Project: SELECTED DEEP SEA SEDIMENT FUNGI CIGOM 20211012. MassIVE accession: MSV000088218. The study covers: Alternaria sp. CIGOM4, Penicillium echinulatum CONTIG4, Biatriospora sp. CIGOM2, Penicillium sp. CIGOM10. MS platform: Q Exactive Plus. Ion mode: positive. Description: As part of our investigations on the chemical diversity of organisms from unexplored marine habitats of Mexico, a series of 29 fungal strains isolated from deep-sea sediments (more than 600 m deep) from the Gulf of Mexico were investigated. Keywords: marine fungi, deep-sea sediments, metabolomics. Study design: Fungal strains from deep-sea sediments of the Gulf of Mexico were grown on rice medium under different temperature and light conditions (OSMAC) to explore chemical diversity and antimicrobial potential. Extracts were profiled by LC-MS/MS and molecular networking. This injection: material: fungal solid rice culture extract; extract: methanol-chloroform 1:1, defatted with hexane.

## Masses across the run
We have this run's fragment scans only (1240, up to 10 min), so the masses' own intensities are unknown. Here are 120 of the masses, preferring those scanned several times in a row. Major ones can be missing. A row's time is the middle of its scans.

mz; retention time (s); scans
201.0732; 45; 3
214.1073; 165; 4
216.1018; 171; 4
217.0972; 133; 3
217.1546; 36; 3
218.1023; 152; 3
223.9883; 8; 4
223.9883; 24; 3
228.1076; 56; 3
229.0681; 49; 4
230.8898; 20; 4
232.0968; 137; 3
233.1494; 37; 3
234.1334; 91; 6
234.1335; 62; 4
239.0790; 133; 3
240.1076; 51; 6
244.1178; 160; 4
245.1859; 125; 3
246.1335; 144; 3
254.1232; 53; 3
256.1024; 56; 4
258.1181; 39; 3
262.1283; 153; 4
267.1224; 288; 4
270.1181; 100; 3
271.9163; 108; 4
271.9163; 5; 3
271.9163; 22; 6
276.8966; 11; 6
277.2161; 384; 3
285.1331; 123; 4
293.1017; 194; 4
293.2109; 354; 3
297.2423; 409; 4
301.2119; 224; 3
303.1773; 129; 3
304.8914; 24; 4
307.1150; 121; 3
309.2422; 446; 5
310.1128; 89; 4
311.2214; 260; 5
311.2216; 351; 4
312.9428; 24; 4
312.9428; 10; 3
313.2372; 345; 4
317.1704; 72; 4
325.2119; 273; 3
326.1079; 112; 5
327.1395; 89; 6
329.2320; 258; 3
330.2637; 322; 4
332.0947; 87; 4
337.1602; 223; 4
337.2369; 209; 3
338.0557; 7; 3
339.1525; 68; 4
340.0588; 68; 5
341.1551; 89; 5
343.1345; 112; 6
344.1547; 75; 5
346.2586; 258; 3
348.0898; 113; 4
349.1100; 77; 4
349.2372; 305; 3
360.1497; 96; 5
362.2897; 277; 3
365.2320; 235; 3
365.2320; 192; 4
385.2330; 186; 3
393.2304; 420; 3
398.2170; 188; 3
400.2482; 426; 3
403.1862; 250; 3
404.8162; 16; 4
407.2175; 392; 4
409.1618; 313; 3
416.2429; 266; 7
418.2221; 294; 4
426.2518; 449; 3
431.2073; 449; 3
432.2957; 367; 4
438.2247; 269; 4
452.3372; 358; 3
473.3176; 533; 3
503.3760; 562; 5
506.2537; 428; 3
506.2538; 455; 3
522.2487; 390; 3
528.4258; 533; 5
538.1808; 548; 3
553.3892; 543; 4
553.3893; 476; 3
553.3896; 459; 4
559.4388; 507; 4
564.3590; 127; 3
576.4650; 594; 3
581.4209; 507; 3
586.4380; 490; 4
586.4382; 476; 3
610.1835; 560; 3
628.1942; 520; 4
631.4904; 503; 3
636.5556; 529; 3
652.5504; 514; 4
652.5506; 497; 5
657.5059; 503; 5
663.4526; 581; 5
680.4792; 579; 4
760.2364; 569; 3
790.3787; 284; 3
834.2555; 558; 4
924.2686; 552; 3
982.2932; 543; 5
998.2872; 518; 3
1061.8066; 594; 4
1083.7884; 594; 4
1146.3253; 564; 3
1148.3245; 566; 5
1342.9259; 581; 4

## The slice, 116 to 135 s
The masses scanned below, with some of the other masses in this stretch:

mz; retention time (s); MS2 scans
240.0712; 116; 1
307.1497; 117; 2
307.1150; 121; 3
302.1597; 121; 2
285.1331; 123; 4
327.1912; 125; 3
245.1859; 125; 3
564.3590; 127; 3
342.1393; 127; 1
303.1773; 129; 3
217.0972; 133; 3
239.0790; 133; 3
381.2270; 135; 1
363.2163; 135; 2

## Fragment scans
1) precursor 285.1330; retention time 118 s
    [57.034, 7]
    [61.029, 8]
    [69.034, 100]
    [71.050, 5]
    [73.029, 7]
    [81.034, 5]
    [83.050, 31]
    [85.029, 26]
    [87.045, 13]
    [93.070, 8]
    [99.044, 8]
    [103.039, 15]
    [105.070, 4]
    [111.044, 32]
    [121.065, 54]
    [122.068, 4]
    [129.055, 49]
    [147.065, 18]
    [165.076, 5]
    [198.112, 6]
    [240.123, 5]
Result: Ion C14H21O6+, likely [M+H]+ of C14H20O6; structure open.
Fragment ions: 165.076 C6H13O5+ | 147.065 C6H11O4+ | 129.055 C6H9O3+ | 121.065 C8H9O+ | 111.044 C6H7O2+ | 105.070 C8H9+ | 103.039 C4H7O3+ | 99.044 C5H7O2+ | 93.070 C7H9+ | 87.045 C4H7O2+ | 85.029 C4H5O2+ | 83.050 C5H7O+ | 81.034 C5H5O+ | 73.029 C3H5O2+ | 71.050 C4H7O+ | 69.034 C4H5O+ | 61.029 C2H5O2+ | 57.034 C3H5O+
Chance of each structure for C14H20O6 [M+H]+: 0.11 Cc1ccc(C2OCC(O)C(C(O)C(O)CO)O2)cc1 | 0.09 Cc1ccc(C2OC(CO)C(O)C(C(O)CO)O2)cc1 | 0.06 OCC(O)C1OCc2ccccc2COC1C(O)CO | 0.74 not listed

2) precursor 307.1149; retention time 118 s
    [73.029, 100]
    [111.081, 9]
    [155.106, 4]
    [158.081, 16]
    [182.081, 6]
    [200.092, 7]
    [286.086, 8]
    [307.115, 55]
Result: Elutes with scan 1, and the two masses fit one molecule, C14H20O6, as [M+H]+ there and [M+Na]+ here. That would make the ion C14H20NaO6+.
Fragment ions: 307.115 C14H20NaO6+ precursor | 155.106 C9H15O2+ | 111.081 C7H11O+ | 73.029 C3H5O2+

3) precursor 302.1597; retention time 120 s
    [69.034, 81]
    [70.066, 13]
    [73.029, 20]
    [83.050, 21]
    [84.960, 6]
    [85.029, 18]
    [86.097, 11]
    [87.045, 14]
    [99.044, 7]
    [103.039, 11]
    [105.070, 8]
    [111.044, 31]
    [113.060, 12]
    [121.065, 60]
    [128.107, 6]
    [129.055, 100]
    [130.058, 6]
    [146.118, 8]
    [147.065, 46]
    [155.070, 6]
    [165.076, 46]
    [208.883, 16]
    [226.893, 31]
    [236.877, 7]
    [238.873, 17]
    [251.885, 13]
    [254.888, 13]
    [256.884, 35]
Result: Comes out with scan 1, and the two masses fit one molecule, C14H20O6, as [M+H]+ there and [M+NH4]+ here. So this ion is probably C14H24NO6+.
Fragment ions: 165.076 C6H13O5+ | 147.065 C6H11O4+ | 129.055 C6H9O3+ | 121.065 C8H9O+ | 113.060 C6H9O2+ | 111.044 C6H7O2+ | 105.070 C8H9+ | 103.039 C4H7O3+ | 99.044 C5H7O2+ | 87.045 C4H7O2+ | 85.029 C4H5O2+ | 83.050 C5H7O+ | 73.029 C3H5O2+ | 69.034 C4H5O+
Chance of each structure for C14H20O6 [M+NH4]+: 0.16 Cc1ccc(C2OC(CO)C(O)C(C(O)CO)O2)cc1 | 0.12 Cc1ccc(C2OCC(O)C(C(O)C(O)CO)O2)cc1 | 0.72 not listed

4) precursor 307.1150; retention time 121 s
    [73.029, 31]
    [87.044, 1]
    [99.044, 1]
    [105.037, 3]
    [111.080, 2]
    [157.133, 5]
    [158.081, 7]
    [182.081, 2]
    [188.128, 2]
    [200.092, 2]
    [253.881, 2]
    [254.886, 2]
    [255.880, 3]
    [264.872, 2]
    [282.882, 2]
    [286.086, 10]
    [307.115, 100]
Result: Elutes with scan 1, and together they fit one molecule, C14H20O6, as [M+H]+ there and [M+Na]+ here. The ion is then C14H20NaO6+.
Fragment ions: 307.115 C14H20NaO6+ precursor | 111.080 C7H11O+ | 99.044 C5H7O2+ | 87.044 C4H7O2+ | 73.029 C3H5O2+

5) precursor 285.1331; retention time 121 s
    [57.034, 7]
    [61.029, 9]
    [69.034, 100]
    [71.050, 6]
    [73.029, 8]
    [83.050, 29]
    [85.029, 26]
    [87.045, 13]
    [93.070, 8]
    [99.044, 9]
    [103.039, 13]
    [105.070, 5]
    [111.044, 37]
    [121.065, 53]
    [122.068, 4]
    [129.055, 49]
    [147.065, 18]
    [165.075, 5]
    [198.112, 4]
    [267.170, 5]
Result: Ion C14H21O6+, likely [M+H]+ of C14H20O6; structure open.
Fragment ions: 165.075 C6H13O5+ | 147.065 C6H11O4+ | 129.055 C6H9O3+ | 121.065 C8H9O+ | 111.044 C6H7O2+ | 105.070 C8H9+ | 103.039 C4H7O3+ | 99.044 C5H7O2+ | 93.070 C7H9+ | 87.045 C4H7O2+ | 85.029 C4H5O2+ | 83.050 C5H7O+ | 73.029 C3H5O2+ | 71.050 C4H7O+ | 69.034 C4H5O+ | 61.029 C2H5O2+ | 57.034 C3H5O+
Chance of each structure for C14H20O6 [M+H]+: 0.11 Cc1ccc(C2OCC(O)C(C(O)C(O)CO)O2)cc1 | 0.09 Cc1ccc(C2OC(CO)C(O)C(C(O)CO)O2)cc1 | 0.06 OCC(O)C1OCc2ccccc2COC1C(O)CO | 0.74 not listed

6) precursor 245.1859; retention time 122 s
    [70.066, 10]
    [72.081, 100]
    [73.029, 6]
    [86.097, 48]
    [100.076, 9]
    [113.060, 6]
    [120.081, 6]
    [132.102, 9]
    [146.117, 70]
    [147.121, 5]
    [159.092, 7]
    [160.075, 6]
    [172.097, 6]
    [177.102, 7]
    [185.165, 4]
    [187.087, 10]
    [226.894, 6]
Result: Ion C12H25N2O3+, likely [M+H]+ of C12H24N2O3; structure open.
Fragment ions: 185.165 C10H21N2O+ (loss of C2H4O2) | 172.097 C8H14NO3+ (loss of C4H11N) | 146.117 C7H16NO2+ (loss of C5H9NO) | 132.102 C6H14NO2+ | 120.081 C8H10N+ | 113.060 C6H9O2+ | 100.076 C5H10NO+ | 86.097 C5H12N+ | 73.029 C3H5O2+ | 72.081 C4H10N+ | 70.066 C4H8N+

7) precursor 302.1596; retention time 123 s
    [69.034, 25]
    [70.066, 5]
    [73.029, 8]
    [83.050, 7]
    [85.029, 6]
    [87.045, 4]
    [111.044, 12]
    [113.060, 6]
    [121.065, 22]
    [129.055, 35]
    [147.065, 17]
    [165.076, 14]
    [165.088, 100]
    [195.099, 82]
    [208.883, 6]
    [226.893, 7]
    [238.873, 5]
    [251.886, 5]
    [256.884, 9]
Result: Comes out with scan 1, and the two masses fit one molecule, C14H20O6, as [M+H]+ there and [M+NH4]+ here. So this ion is probably C14H24NO6+.

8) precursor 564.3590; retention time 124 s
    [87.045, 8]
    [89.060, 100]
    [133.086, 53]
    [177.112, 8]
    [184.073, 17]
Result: Formula C24H50O13, ion [M+NH4]+. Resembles dodecaethylene glycol (OCCOCCOCCOCCOCCOCCOCCOCCOCCOCCOCCOCCO) but not peak for peak; possibly an isomer.
Fragment ions: 177.112 C8H17O4+ | 133.086 C6H13O3+ | 89.060 C4H9O2+ | 87.045 C4H7O2+

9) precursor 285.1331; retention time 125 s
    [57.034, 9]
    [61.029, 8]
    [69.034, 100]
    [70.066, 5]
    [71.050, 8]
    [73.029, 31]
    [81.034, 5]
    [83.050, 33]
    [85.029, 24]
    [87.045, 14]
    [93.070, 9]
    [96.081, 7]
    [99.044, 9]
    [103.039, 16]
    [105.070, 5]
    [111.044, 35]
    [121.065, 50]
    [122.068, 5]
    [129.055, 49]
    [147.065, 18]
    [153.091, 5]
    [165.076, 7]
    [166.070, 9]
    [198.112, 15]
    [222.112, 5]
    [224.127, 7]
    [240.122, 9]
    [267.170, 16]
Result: Ion C14H21O6+, likely [M+H]+ of C14H20O6; structure open.
Fragment ions: 165.076 C6H13O5+ | 153.091 C9H13O2+ | 147.065 C6H11O4+ | 129.055 C6H9O3+ | 121.065 C8H9O+ | 111.044 C6H7O2+ | 105.070 C8H9+ | 103.039 C4H7O3+ | 99.044 C5H7O2+ | 93.070 C7H9+ | 87.045 C4H7O2+ | 85.029 C4H5O2+ | 83.050 C5H7O+ | 81.034 C5H5O+ | 73.029 C3H5O2+ | 71.050 C4H7O+ | 69.034 C4H5O+ | 61.029 C2H5O2+ | 57.034 C3H5O+
Chance of each structure for C14H20O6 [M+H]+: 0.11 Cc1ccc(C2OCC(O)C(C(O)C(O)CO)O2)cc1 | 0.09 Cc1ccc(C2OC(CO)C(O)C(C(O)CO)O2)cc1 | 0.06 OCC(O)C1OCc2ccccc2COC1C(O)CO | 0.74 not listed

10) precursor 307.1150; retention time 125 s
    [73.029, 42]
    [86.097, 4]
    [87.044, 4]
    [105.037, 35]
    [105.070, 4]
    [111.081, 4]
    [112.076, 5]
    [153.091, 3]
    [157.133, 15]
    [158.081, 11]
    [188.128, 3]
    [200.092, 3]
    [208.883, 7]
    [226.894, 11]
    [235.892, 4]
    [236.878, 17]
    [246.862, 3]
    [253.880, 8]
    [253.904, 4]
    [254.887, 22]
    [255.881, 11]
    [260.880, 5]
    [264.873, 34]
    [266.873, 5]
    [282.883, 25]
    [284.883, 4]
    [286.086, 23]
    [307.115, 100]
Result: Elutes with scan 1, and together they fit one molecule, C14H20O6, as [M+H]+ there and [M+Na]+ here. Going by this scan only: Small ions: 112.076 C6H10NO+, 111.081 C7H11O+, 105.070 C8H9+, 87.044 C4H7O2+, 86.097 C5H12N+.

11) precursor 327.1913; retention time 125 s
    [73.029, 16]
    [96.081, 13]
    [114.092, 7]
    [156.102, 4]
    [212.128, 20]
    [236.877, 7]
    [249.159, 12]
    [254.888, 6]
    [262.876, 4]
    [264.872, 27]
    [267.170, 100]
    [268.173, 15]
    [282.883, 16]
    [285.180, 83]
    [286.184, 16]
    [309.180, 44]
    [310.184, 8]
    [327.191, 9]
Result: Ion C16H27N2O5+, likely [M+H]+ of C16H26N2O5; structure open.

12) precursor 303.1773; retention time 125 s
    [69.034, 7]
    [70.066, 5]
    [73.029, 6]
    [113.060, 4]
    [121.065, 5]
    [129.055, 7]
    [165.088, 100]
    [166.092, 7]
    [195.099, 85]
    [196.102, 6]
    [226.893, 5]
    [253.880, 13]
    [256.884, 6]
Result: Composition C11H23N6O4+; not identified further.
Fragment ions: 129.055 C6H9O3+ | 113.060 C6H9O2+ | 73.029 C3H5O2+ | 70.066 C4H8N+ | 69.034 C4H5O+

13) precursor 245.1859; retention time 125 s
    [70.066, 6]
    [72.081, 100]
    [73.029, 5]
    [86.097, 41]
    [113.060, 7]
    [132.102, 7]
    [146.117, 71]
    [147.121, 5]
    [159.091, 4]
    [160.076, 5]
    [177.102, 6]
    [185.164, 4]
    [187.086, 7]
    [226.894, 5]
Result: Ion C12H25N2O3+, likely [M+H]+ of C12H24N2O3; structure open.
Fragment ions: 185.164 C10H21N2O+ (loss of C2H4O2) | 146.117 C7H16NO2+ (loss of C5H9NO) | 132.102 C6H14NO2+ | 113.060 C6H9O2+ | 86.097 C5H12N+ | 73.029 C3H5O2+ | 72.081 C4H10N+ | 70.066 C4H8N+

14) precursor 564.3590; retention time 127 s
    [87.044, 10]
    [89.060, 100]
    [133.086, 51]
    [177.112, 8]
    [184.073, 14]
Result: Level 3: C24H50O13 | [M+NH4]+ | dodecaethylene glycol or isomer | C(CO)OCCOCCOCCOCCOCCOCCOCCOCCOCCOCCOCCO.
Fragment ions: 177.112 C8H17O4+ | 133.086 C6H13O3+ | 89.060 C4H9O2+ | 87.044 C4H7O2+

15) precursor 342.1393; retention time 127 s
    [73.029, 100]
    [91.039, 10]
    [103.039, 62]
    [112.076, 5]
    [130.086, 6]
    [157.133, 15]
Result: Small ions: 157.133 C8H17N2O+, 130.086 C6H12NO2+, 103.039 C4H7O3+, 91.039 C3H7O3+.

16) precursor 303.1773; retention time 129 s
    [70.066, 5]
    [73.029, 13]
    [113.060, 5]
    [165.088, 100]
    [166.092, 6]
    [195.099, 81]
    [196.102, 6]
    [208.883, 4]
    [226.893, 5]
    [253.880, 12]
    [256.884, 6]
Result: Composition C11H23N6O4+; not identified further.
Fragment ions: 113.060 C6H9O2+ | 73.029 C3H5O2+ | 70.066 C4H8N+

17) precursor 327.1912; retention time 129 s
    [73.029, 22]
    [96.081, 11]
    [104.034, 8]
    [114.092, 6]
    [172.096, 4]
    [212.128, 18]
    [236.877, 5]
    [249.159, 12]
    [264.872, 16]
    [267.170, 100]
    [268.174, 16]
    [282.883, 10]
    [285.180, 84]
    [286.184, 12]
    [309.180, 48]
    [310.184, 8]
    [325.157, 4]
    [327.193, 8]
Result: Ion C16H27N2O5+, likely [M+H]+ of C16H26N2O5; structure open.

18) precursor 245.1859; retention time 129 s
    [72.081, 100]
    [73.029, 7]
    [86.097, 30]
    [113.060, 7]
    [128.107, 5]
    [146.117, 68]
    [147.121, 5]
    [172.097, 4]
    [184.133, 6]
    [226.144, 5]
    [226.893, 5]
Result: Ion C12H25N2O3+, likely [M+H]+ of C12H24N2O3; structure open.
Fragment ions: 184.133 C10H18NO2+ (loss of C2H7NO) | 172.097 C8H14NO3+ (loss of C4H11N) | 146.117 C7H16NO2+ (loss of C5H9NO) | 128.107 C7H14NO+ | 113.060 C6H9O2+ | 86.097 C5H12N+ | 73.029 C3H5O2+ | 72.081 C4H10N+

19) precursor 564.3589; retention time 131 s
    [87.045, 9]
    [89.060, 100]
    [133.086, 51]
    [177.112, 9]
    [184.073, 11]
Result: C24H50O13, [M+NH4]+: dodecaethylene glycol or an isomer (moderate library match). OCCOCCOCCOCCOCCOCCOCCOCCOCCOCCOCCOCCO.
Fragment ions: 177.112 C8H17O4+ | 133.086 C6H13O3+ | 89.060 C4H9O2+ | 87.045 C4H7O2+

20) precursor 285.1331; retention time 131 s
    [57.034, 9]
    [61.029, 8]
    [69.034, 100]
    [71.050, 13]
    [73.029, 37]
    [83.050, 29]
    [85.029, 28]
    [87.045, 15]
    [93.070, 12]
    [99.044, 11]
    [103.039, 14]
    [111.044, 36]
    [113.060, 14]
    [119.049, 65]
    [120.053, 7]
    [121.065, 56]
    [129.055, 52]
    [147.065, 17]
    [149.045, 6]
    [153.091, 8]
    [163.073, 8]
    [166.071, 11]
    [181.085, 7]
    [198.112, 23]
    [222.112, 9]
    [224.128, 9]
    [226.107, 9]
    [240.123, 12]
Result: Ion C14H21O6+, likely [M+H]+ of C14H20O6; structure open.
Fragment ions: 153.091 C9H13O2+ | 149.045 C5H9O5+ | 147.065 C6H11O4+ | 129.055 C6H9O3+ | 121.065 C8H9O+ | 119.049 C8H7O+ | 113.060 C6H9O2+ | 111.044 C6H7O2+ | 103.039 C4H7O3+ | 99.044 C5H7O2+ | 93.070 C7H9+ | 87.045 C4H7O2+ | 85.029 C4H5O2+ | 83.050 C5H7O+ | 73.029 C3H5O2+ | 71.050 C4H7O+ | 69.034 C4H5O+ | 61.029 C2H5O2+ | 57.034 C3H5O+
Chance of each structure for C14H20O6 [M+H]+: 0.11 Cc1ccc(C2OCC(O)C(C(O)C(O)CO)O2)cc1 | 0.09 Cc1ccc(C2OC(CO)C(O)C(C(O)CO)O2)cc1 | 0.06 OCC(O)C1OCc2ccccc2COC1C(O)CO | 0.74 not listed

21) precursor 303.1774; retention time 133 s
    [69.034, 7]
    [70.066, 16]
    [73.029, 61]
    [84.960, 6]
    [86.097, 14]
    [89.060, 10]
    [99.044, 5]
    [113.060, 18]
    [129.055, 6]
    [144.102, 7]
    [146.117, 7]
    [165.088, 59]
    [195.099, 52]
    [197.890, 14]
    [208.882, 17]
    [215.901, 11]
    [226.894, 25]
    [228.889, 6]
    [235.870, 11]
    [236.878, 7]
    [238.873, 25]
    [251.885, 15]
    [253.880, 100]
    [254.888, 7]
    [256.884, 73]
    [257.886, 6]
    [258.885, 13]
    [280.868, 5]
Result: Best ion formula, uncertain: C11H23N6O4+. A better scan would help confirm this. Much of the strong signal is not assigned to this ion.

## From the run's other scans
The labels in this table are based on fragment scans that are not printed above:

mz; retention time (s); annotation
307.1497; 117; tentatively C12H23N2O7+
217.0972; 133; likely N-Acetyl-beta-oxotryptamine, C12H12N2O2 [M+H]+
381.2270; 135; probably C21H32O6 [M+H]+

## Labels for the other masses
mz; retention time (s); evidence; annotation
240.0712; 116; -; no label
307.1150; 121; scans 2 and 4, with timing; probably [M+Na]+ of the molecule that gives 285.1331 (C14H20O6)
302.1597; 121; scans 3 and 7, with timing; probably [M+NH4]+ of the molecule that gives 285.1331 (C14H20O6)
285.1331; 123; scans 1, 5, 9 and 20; probably C14H20O6 [M+H]+
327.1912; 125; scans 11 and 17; probably C16H26N2O5 [M+H]+
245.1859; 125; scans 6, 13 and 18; probably C12H24N2O3 [M+H]+
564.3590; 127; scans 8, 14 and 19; tentatively dodecaethylene glycol or an isomer, C24H50O13 [M+NH4]+, usually a lab contaminant
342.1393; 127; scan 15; no label
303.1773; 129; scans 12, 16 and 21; C11H23N6O4+
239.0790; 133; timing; probably [M+Na]+ of the molecule that gives 217.0972 (likely N-Acetyl-beta-oxotryptamine)
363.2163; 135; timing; probably [M+H-H2O]+ of the molecule that gives 381.2270 (C21H32O6)

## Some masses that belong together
- At 123 s, 3 masses probably come from one molecule, C14H20O6: 285.1331 [M+H]+, 307.1150 [M+Na]+ and 302.1597 [M+NH4]+.
- At 133 s, 2 masses probably come from one molecule, likely N-Acetyl-beta-oxotryptamine (C12H12N2O2): 217.0972 [M+H]+ and 239.0790 [M+Na]+.
- At 135 s, 2 masses probably come from one molecule, C21H32O6: 381.2270 [M+H]+ and 363.2163 [M+H-H2O]+.